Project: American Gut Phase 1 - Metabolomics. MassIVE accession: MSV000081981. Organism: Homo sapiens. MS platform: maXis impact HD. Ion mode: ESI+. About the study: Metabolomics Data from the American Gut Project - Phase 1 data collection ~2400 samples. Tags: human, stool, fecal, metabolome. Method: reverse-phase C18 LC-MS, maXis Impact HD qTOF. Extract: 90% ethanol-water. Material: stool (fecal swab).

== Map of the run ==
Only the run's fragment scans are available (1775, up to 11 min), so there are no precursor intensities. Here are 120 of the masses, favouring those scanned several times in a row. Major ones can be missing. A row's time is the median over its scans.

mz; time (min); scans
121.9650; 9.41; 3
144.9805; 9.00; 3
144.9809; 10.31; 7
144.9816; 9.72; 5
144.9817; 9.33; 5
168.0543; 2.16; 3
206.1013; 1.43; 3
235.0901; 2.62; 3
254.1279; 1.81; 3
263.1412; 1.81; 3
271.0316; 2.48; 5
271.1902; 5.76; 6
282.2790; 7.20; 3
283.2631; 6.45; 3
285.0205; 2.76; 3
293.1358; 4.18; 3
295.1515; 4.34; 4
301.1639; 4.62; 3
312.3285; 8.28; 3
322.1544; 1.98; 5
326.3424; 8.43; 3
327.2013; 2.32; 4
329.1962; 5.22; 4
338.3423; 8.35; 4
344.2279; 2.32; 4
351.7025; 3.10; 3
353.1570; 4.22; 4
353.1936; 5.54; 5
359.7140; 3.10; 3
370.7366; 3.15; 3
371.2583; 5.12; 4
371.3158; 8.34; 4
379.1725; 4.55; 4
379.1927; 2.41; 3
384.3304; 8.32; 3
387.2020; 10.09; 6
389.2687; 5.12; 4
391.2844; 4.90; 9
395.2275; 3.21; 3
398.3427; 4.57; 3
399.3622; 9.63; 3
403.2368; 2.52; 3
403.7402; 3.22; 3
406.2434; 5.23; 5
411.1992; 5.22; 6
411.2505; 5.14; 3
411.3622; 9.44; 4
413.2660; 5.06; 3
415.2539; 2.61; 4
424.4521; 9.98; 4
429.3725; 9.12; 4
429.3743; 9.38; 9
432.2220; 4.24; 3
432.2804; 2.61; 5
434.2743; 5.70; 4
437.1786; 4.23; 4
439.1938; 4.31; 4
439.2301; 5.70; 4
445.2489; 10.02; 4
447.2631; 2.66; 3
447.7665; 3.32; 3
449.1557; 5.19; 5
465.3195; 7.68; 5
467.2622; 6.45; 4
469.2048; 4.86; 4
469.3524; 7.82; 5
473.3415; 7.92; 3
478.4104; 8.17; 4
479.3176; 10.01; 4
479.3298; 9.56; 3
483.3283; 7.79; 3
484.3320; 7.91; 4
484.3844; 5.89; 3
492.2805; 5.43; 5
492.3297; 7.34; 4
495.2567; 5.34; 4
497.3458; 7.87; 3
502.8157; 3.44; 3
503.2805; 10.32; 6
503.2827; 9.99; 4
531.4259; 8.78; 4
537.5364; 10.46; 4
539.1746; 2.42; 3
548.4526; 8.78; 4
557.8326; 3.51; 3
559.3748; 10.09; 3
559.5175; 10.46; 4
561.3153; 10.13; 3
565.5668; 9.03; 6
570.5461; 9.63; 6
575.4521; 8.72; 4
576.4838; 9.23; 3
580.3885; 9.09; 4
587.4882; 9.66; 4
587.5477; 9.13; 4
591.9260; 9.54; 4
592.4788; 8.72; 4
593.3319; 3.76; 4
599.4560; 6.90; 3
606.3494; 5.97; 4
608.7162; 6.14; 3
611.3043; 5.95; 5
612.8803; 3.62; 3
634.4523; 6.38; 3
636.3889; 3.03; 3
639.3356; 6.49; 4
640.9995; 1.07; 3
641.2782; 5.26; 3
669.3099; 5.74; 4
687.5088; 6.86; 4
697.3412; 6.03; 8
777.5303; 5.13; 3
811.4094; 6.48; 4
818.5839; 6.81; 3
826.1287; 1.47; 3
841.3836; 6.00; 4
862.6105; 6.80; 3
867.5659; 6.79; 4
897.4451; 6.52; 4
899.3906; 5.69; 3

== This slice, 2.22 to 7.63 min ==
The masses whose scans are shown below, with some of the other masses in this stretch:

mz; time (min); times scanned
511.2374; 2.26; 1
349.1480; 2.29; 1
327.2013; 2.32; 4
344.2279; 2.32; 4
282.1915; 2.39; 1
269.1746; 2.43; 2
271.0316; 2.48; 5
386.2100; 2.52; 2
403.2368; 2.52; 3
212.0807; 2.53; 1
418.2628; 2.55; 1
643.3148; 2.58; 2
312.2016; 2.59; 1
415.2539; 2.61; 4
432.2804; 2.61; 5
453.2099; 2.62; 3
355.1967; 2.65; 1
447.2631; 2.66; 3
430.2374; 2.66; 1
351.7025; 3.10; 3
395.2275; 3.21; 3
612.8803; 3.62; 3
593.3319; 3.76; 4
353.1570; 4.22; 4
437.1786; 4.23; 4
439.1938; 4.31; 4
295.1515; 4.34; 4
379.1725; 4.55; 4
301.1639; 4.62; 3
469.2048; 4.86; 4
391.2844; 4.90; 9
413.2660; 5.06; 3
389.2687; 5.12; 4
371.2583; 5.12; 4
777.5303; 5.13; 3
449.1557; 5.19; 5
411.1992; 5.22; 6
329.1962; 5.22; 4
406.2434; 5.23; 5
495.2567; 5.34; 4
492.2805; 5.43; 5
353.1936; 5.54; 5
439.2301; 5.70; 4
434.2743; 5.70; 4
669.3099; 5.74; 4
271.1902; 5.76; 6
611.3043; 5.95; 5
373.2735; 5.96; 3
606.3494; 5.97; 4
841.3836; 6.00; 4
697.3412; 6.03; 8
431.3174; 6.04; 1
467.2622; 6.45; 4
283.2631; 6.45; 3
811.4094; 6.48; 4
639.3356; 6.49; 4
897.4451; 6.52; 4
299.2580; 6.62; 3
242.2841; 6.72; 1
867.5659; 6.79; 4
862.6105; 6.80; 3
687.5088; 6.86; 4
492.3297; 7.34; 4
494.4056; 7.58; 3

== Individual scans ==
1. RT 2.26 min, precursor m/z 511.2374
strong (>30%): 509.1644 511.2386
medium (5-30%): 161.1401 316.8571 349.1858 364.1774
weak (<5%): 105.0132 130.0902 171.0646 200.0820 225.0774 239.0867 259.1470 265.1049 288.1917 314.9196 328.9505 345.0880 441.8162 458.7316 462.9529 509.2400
Ion formula probably C20H40NaO13+. This ion alone may not settle the call.

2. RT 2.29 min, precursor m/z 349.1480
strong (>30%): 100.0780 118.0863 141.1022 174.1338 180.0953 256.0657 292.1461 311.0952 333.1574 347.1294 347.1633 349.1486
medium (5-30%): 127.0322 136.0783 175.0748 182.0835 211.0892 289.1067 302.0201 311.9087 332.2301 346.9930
Fragments with one fitting formula: 174.1338 C6H16N5O+, 141.1022 C7H13N2O+, 118.0863 C5H12NO2+.

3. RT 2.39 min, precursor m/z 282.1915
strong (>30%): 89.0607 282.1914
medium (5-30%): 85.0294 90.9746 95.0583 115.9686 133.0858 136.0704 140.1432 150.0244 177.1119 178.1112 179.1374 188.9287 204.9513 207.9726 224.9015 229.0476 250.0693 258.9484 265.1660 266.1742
The ion is C12H28NO6+. This scan alone may not settle the call.

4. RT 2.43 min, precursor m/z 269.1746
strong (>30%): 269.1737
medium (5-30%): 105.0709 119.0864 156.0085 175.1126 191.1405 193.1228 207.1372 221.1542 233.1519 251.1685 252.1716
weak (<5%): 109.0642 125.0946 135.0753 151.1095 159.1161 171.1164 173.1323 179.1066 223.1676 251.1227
The ion is C15H25O4+.

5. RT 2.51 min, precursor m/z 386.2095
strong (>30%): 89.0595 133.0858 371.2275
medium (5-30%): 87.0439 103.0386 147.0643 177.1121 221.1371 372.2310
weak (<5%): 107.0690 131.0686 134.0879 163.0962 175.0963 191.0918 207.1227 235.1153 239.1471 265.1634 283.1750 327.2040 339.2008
Likely magnesium adduct ion: MgC13H34N2O9+. Confidence 0.74.

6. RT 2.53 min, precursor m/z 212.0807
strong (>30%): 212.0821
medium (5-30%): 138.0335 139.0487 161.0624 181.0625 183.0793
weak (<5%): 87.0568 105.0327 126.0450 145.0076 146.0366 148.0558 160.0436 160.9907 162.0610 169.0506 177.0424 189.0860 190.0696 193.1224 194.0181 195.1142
Ion formula probably C12H10N3O+. This scan alone may not settle the call.

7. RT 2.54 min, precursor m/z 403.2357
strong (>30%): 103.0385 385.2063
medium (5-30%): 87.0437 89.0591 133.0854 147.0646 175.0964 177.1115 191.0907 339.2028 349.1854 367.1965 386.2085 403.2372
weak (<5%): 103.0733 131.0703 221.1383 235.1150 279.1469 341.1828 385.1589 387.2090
Likely magnesium adduct ion: MgC14H36N4O6Na+. Confidence 0.73.

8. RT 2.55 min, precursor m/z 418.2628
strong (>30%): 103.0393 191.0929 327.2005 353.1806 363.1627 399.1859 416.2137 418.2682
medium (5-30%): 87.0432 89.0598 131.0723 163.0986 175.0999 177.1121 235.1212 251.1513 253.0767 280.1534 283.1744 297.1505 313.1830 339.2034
Losses from the precursor: C3H9NO2 to 327.2005. Fragments with one fitting formula: 103.0393 C4H7O3+, 89.0598 C4H9O2+, 87.0432 C4H7O2+. Possible markers: 89.0598 (polyethylene glycol unit).

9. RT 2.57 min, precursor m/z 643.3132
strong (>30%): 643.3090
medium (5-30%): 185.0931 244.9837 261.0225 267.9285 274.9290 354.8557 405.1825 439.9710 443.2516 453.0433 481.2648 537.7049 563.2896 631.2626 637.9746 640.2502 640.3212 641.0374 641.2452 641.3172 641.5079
Ion formula probably C26H52NaO16+. This scan alone may not settle the call.

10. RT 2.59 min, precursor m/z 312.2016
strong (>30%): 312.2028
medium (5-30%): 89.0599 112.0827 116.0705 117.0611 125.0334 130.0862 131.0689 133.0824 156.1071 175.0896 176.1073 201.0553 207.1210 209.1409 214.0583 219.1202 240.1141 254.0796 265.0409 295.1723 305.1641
Ion formula probably C13H30NO7+. This scan alone may not settle the call.

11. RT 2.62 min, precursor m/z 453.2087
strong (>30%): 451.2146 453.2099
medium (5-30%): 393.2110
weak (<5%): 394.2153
The ion is C18H38KO10+. This ion alone may not settle the call. Much of the strong signal is not assigned to this ion.

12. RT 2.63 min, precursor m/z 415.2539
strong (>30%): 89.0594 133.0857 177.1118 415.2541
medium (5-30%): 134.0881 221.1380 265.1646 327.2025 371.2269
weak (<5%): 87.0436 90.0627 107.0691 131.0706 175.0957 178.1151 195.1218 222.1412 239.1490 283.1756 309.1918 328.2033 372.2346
Neutral formula C18H38O10 ([M+H]+); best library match Nonaethylene glycol, SMILES OCCOCCOCCOCCOCCOCCOCCOCCOCCO.
Peaks:
- 415.2541 C18H39O10+ precursor
- 371.2269 C16H35O9+ loss of C2H4O
- 327.2025 C14H31O8+ (*OCCOCCOCCOCCOCCOCCOCCO)
- 309.1918 C14H29O7+ (*CCOCCOCCOCCOCCOCCOCCO)
- 283.1756 C12H27O7+ (*OCCOCCOCCOCCOCCOCCO)
- 265.1646 C12H25O6+ (*CCOCCOCCOCCOCCOCCO)
- 239.1490 C10H23O6+ (*OCCOCCOCCOCCOCCO)
- 221.1380 C10H21O5+ (*CCOCCOCCOCCOCCO)
- 195.1218 C8H19O5+ (*OCCOCCOCCOCCO)
- 175.0957 C8H15O4+
- 131.0706 C6H11O3+
- 107.0691 C4H11O3+ (*OCCOCCO)
- 89.0594 C4H9O2+ (*CCOCCO)
- 87.0436 C4H7O2+

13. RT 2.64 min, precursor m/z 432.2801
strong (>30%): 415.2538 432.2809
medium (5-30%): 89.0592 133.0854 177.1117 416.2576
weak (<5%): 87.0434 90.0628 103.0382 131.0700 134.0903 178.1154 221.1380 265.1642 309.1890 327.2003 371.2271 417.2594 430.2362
Elutes with scan 12, and the two masses fit one molecule, C18H38O10, as [M+H]+ there and [M+NH4]+ here. Likely Nonaethylene glycol, OCCOCCOCCOCCOCCOCCOCCOCCOCCO (C18H38O10, [M+NH4]+). Confidence 0.87. Class: Organooxygen compounds.
Peaks:
- 432.2809 C18H42NO10+ precursor
- 415.2538 C18H39O10+ loss of NH3
- 221.1380 C10H21O5+ (*CCOCCOCCOCCOCCO)
- 89.0592 C4H9O2+ (*CCOCCO)
Ranked candidates for C18H38O10 [M+NH4]+:
- Nonaethylene glycol, OCCOCCOCCOCCOCCOCCOCCOCCOCCO (0.87)
- something else (0.13)

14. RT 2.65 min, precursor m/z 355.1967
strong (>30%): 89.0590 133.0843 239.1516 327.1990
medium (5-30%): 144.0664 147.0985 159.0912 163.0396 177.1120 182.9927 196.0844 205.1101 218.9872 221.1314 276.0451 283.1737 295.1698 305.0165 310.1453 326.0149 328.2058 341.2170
Ion formula probably C15H31O9+.

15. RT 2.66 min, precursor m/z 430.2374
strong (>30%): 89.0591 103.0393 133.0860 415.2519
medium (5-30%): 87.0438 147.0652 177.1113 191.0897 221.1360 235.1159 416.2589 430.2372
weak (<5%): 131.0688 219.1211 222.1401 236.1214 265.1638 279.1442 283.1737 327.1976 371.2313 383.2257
Fragments with one fitting formula: 103.0393 C4H7O3+, 89.0591 C4H9O2+, 87.0438 C4H7O2+. Possible markers: 89.0591 (polyethylene glycol unit).

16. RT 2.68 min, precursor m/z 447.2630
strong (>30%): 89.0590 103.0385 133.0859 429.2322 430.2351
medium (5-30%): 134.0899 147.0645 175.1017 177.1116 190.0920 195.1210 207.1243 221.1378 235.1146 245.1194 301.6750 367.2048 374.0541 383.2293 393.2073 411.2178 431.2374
Losses from the precursor: NH3 to 430.2351. Fragments with one fitting formula: 103.0385 C4H7O3+, 89.0590 C4H9O2+. Possible markers: 89.0590 (polyethylene glycol unit).

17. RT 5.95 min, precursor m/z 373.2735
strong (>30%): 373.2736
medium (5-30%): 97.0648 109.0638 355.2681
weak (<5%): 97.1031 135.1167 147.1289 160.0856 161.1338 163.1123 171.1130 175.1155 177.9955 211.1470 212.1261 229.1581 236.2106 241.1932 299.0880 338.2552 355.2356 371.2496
The ion is C24H37O3+. Confidence 0.98. Class: Steroids and steroid derivatives.
Peaks:
- 373.2736 C24H37O3+ precursor
- 241.1932 C18H25+
- 229.1581 C16H21O+
- 211.1470 C16H19+
- 163.1123 C11H15O+
- 135.1167 C10H15+
- 109.0638 C7H9O+
- 97.0648 C6H9O+
Ranked candidates for C24H36O3 [M+H]+:
- CC(=O)OCC(C)C1CCC2C3CCC4=CC(=O)CCC4(C)C3CCC12C (0.14)
- Testosterone valerate, CCCCC(=O)OC1CCC2C3CCC4=CC(=O)CCC4(C)C3CCC12C (0.09)
- CC(C)OCC(=O)C1CCC2C3CCC4=CC(=O)CCC4(C)C3CCC12C (0.05)
- COC(=O)CCC1(C)CCC2C3CCC4=CC(=O)CCC4(C)C3CCC21C (0.04)
- CCC(OC(C)=O)C1CCC2C3CCC4=CC(=O)CCC4(C)C3CCC12C (0.04)
- something else (0.64)

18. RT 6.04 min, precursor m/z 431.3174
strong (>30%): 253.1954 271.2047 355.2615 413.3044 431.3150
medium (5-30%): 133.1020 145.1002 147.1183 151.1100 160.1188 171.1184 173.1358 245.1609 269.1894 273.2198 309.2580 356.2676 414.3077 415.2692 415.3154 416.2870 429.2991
Ion C27H43O4+, likely [M+H]+ of C27H42O4; structure open. Confidence 0.91.
Peaks:
- 431.3150 C27H43O4+ precursor
- 413.3044 C27H41O3+ loss of H2O
- 355.2615 C24H35O2+ loss of C3H8O2
- 309.2580 C23H33+
- 273.2198 C19H29O+
- 271.2047 C19H27O+
- 269.1894 C19H25O+
- 253.1954 C19H25+
- 145.1002 C11H13+

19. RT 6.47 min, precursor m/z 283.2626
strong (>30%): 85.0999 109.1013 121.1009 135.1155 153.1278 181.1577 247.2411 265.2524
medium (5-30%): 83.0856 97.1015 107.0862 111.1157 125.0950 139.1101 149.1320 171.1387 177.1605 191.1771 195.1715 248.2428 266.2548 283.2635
The ion is C18H35O2+. Confidence 1.00.
Peaks:
- 283.2635 C18H35O2+ precursor
- 265.2524 C18H33O+ loss of H2O
- 247.2411 C18H31+ loss of 2 H2O
- 181.1577 C12H21O+
- 153.1278 C10H17O+
- 149.1320 C11H17+
- 125.0950 C8H13O+
- 121.1009 C9H13+
- 111.1157 C8H15+
- 109.1013 C8H13+
- 107.0862 C8H11+
- 97.1015 C7H13+
- 83.0856 C6H11+

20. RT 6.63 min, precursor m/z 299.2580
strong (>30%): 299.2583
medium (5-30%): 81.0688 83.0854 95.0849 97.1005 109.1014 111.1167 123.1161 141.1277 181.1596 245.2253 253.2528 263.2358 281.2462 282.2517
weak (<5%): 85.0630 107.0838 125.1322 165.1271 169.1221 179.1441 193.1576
The ion is C18H35O3+. Confidence 1.00.
Peaks:
- 299.2583 C18H35O3+ precursor
- 281.2462 C18H33O2+ loss of H2O
- 263.2358 C18H31O+ loss of 2 H2O
- 253.2528 C17H33O+ loss of CH2O2
- 245.2253 C18H29+ loss of 3 H2O
- 169.1221 C10H17O2+
- 141.1277 C9H17O+
- 125.1322 C9H17+
- 123.1161 C9H15+
- 111.1167 C8H15+
- 109.1014 C8H13+
- 97.1005 C7H13+
- 95.0849 C7H11+
- 83.0854 C6H11+
- 81.0688 C6H9+

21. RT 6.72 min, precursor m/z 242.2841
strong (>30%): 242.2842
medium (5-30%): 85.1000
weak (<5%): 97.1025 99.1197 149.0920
The ion is C16H36N+. Confidence 1.00.
Peaks:
- 242.2842 C16H36N+ precursor
- 85.1000 C6H13+

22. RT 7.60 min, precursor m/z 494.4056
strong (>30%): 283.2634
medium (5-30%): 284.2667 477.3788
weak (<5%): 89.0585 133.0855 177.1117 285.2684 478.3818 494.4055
The ion is C26H56NO7+. Much of the strong signal is not assigned to this ion.

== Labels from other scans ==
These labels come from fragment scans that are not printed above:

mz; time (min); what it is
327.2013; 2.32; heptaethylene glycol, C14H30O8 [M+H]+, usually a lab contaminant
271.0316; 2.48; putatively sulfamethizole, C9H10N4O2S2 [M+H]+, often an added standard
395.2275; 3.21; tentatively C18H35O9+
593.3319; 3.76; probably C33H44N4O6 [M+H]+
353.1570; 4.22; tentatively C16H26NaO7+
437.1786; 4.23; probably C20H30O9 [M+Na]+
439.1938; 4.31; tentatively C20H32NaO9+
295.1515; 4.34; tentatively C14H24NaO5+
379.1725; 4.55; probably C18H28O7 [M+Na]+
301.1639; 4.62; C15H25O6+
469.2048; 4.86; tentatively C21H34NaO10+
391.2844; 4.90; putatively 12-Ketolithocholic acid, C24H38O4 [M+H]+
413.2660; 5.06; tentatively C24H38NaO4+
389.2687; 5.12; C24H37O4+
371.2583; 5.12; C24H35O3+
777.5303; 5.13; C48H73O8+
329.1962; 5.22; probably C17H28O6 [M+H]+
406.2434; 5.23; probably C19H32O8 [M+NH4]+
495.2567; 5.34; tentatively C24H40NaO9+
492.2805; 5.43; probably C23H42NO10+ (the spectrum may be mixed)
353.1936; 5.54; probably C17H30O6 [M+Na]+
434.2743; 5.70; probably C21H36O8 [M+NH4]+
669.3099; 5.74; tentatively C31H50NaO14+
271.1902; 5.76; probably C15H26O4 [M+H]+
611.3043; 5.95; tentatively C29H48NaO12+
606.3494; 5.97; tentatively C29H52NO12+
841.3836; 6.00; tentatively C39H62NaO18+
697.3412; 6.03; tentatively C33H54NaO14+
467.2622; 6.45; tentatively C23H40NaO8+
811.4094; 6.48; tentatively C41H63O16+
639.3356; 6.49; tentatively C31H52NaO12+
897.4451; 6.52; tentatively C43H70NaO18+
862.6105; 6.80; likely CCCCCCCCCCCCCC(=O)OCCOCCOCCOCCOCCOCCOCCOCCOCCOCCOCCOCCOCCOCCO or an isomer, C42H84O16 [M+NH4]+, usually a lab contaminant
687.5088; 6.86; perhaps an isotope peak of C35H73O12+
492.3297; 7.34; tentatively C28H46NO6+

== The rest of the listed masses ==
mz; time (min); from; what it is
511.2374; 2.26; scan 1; tentatively C20H40NaO13+
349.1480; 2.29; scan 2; unassigned
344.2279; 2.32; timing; probably [M+NH4]+ of the molecule that gives 327.2013 (heptaethylene glycol), usually a lab contaminant
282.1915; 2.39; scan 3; probably C12H28NO6+
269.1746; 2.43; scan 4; probably C15H25O4+
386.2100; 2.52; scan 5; probably a magnesium adduct ion
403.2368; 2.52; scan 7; probably a magnesium adduct ion
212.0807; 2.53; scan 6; tentatively C12H10N3O+
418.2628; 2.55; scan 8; unassigned
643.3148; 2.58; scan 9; tentatively C26H52NaO16+
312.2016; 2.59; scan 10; tentatively C13H30NO7+
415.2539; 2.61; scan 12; putatively Nonaethylene glycol, C18H38O10 [M+H]+, usually a lab contaminant
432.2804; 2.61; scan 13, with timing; probably [M+NH4]+ of the molecule that gives 415.2539 (putatively Nonaethylene glycol), usually a lab contaminant
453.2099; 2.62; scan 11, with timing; probably [M+K]+ of the molecule that gives 415.2539 (putatively Nonaethylene glycol), usually a lab contaminant
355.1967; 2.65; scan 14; tentatively C15H31O9+
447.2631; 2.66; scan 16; unassigned
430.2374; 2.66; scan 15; unassigned
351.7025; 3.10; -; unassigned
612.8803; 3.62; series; likely a PEG-type polymer or detergent, in a series with steps of C2H4O
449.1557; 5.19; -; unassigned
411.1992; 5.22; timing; probably [M+Na]+ of the molecule that gives 406.2434 (C19H32O8)
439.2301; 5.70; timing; probably [M+Na]+ of the molecule that gives 434.2743 (C21H36O8)
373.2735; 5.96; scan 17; C24H37O3+
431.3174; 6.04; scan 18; probably C27H42O4 [M+H]+
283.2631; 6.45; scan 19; C18H35O2+
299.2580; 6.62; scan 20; C18H35O3+
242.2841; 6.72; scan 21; C16H36N+
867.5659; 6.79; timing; probably [M+Na]+ of the molecule that gives 862.6105 (C42H84O16), usually a lab contaminant
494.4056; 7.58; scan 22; probably C26H56NO7+ (the spectrum may be mixed)

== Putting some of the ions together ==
- At 2.32 min, 2 masses probably come from one molecule, heptaethylene glycol (C14H30O8), usually a lab contaminant: 327.2013 [M+H]+ and 344.2279 [M+NH4]+.
- At 2.61 min, 3 masses probably come from one molecule, putatively Nonaethylene glycol (C18H38O10), usually a lab contaminant: 415.2539 [M+H]+, 432.2804 [M+NH4]+ and 453.2099 [M+K]+.
- At 5.23 min, 2 masses probably come from one molecule, C19H32O8: 406.2434 [M+NH4]+ and 411.1992 [M+Na]+.
- At 5.70 min, 2 masses probably come from one molecule, C21H36O8: 434.2743 [M+NH4]+ and 439.2301 [M+Na]+.
- At 6.80 min, 2 masses probably come from one molecule, likely CCCCCCCCCCCCCC(=O)OCCOCCOCCOCCOCCOCCOCCOCCOCCOCCOCCOCCOCCOCCO or an isomer (C42H84O16), usually a lab contaminant: 862.6105 [M+NH4]+ and 867.5659 [M+Na]+.